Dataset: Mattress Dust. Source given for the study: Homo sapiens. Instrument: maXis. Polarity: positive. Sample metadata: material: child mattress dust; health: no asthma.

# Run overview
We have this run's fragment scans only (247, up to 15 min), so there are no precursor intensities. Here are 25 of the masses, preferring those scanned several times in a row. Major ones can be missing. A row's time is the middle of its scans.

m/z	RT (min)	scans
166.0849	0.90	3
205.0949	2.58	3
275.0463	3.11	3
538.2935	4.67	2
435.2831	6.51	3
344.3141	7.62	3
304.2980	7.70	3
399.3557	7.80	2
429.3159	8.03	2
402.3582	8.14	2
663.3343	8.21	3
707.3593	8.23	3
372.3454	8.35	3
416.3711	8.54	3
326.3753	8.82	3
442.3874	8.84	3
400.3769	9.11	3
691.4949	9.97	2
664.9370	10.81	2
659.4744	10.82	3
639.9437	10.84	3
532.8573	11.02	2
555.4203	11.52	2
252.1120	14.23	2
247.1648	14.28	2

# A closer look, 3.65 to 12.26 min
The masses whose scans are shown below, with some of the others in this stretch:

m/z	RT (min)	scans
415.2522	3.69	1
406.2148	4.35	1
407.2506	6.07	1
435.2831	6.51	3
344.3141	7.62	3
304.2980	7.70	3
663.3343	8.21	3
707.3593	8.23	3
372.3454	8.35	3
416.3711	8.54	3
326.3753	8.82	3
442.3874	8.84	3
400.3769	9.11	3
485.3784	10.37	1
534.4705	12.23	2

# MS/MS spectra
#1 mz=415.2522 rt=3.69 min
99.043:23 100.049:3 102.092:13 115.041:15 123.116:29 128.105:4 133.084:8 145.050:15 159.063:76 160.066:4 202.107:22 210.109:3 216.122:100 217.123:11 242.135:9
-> Ion formula probably C18H39O10+. Another ion of the same compound would help confirm this.

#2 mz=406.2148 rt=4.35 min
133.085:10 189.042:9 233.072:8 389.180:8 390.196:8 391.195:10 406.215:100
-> [M+H]+ of C24H27N3O3; best candidate, uncertain: trequinsin, COc1cc2c(cc1OC)-c1cc(=Nc3c(C)cc(C)cc3C)n(C)c(=O)n1CC2.
Peaks: m/z 406.215 C24H28N3O3+ precursor; m/z 389.180 C24H25N2O3+ (loss of NH3); m/z 233.072 C15H9N2O+ (loss of C9H19NO2)
Structure candidates for C24H27N3O3 [M+H]+, most likely first: trequinsin, COc1cc2c(cc1OC)-c1cc(=Nc3c(C)cc(C)cc3C)n(C)c(=O)n1CC2: 62%; other: 38%

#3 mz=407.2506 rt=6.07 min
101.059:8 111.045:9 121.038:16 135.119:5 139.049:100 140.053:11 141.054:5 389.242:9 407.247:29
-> Ion formula probably C22H35N2O5+.
Peaks: m/z 389.242 C22H33N2O4+ (loss of H2O); m/z 139.049 C6H7N2O2+; m/z 121.038 C6H5N2O+; m/z 111.045 C6H7O2+; m/z 101.059 C5H9O2+

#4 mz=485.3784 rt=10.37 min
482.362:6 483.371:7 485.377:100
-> Composition C26H54NaO6+; not identified further. Another ion of the same compound would help confirm this.

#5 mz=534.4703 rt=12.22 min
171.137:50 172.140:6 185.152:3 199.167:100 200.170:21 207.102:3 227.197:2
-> Ion formula probably C30H64NO6+. A better scan would help confirm this.
Peaks: m/z 199.167 C12H23O2+; m/z 171.137 C10H19O2+

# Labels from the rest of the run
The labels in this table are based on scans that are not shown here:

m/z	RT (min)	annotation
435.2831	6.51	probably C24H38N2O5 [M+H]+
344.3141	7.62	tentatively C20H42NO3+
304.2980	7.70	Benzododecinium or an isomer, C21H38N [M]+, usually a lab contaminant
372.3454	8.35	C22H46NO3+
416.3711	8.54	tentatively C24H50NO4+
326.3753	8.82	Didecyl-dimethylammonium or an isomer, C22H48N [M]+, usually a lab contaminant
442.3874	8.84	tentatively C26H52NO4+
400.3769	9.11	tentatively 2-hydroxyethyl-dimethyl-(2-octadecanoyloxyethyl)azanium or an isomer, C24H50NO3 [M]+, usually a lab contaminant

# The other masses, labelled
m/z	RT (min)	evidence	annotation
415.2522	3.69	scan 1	tentatively C18H39O10+
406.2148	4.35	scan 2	tentatively trequinsin, C24H27N3O3 [M+H]+
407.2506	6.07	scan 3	tentatively C22H35N2O5+
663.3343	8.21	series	probably an ethoxylated polymer, one of a series 44.026 Da apart in neutral mass
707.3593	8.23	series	probably an ethoxylated polymer, one of a series 44.026 Da apart in neutral mass
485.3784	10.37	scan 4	probably C26H54NaO6+
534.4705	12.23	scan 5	tentatively C30H64NO6+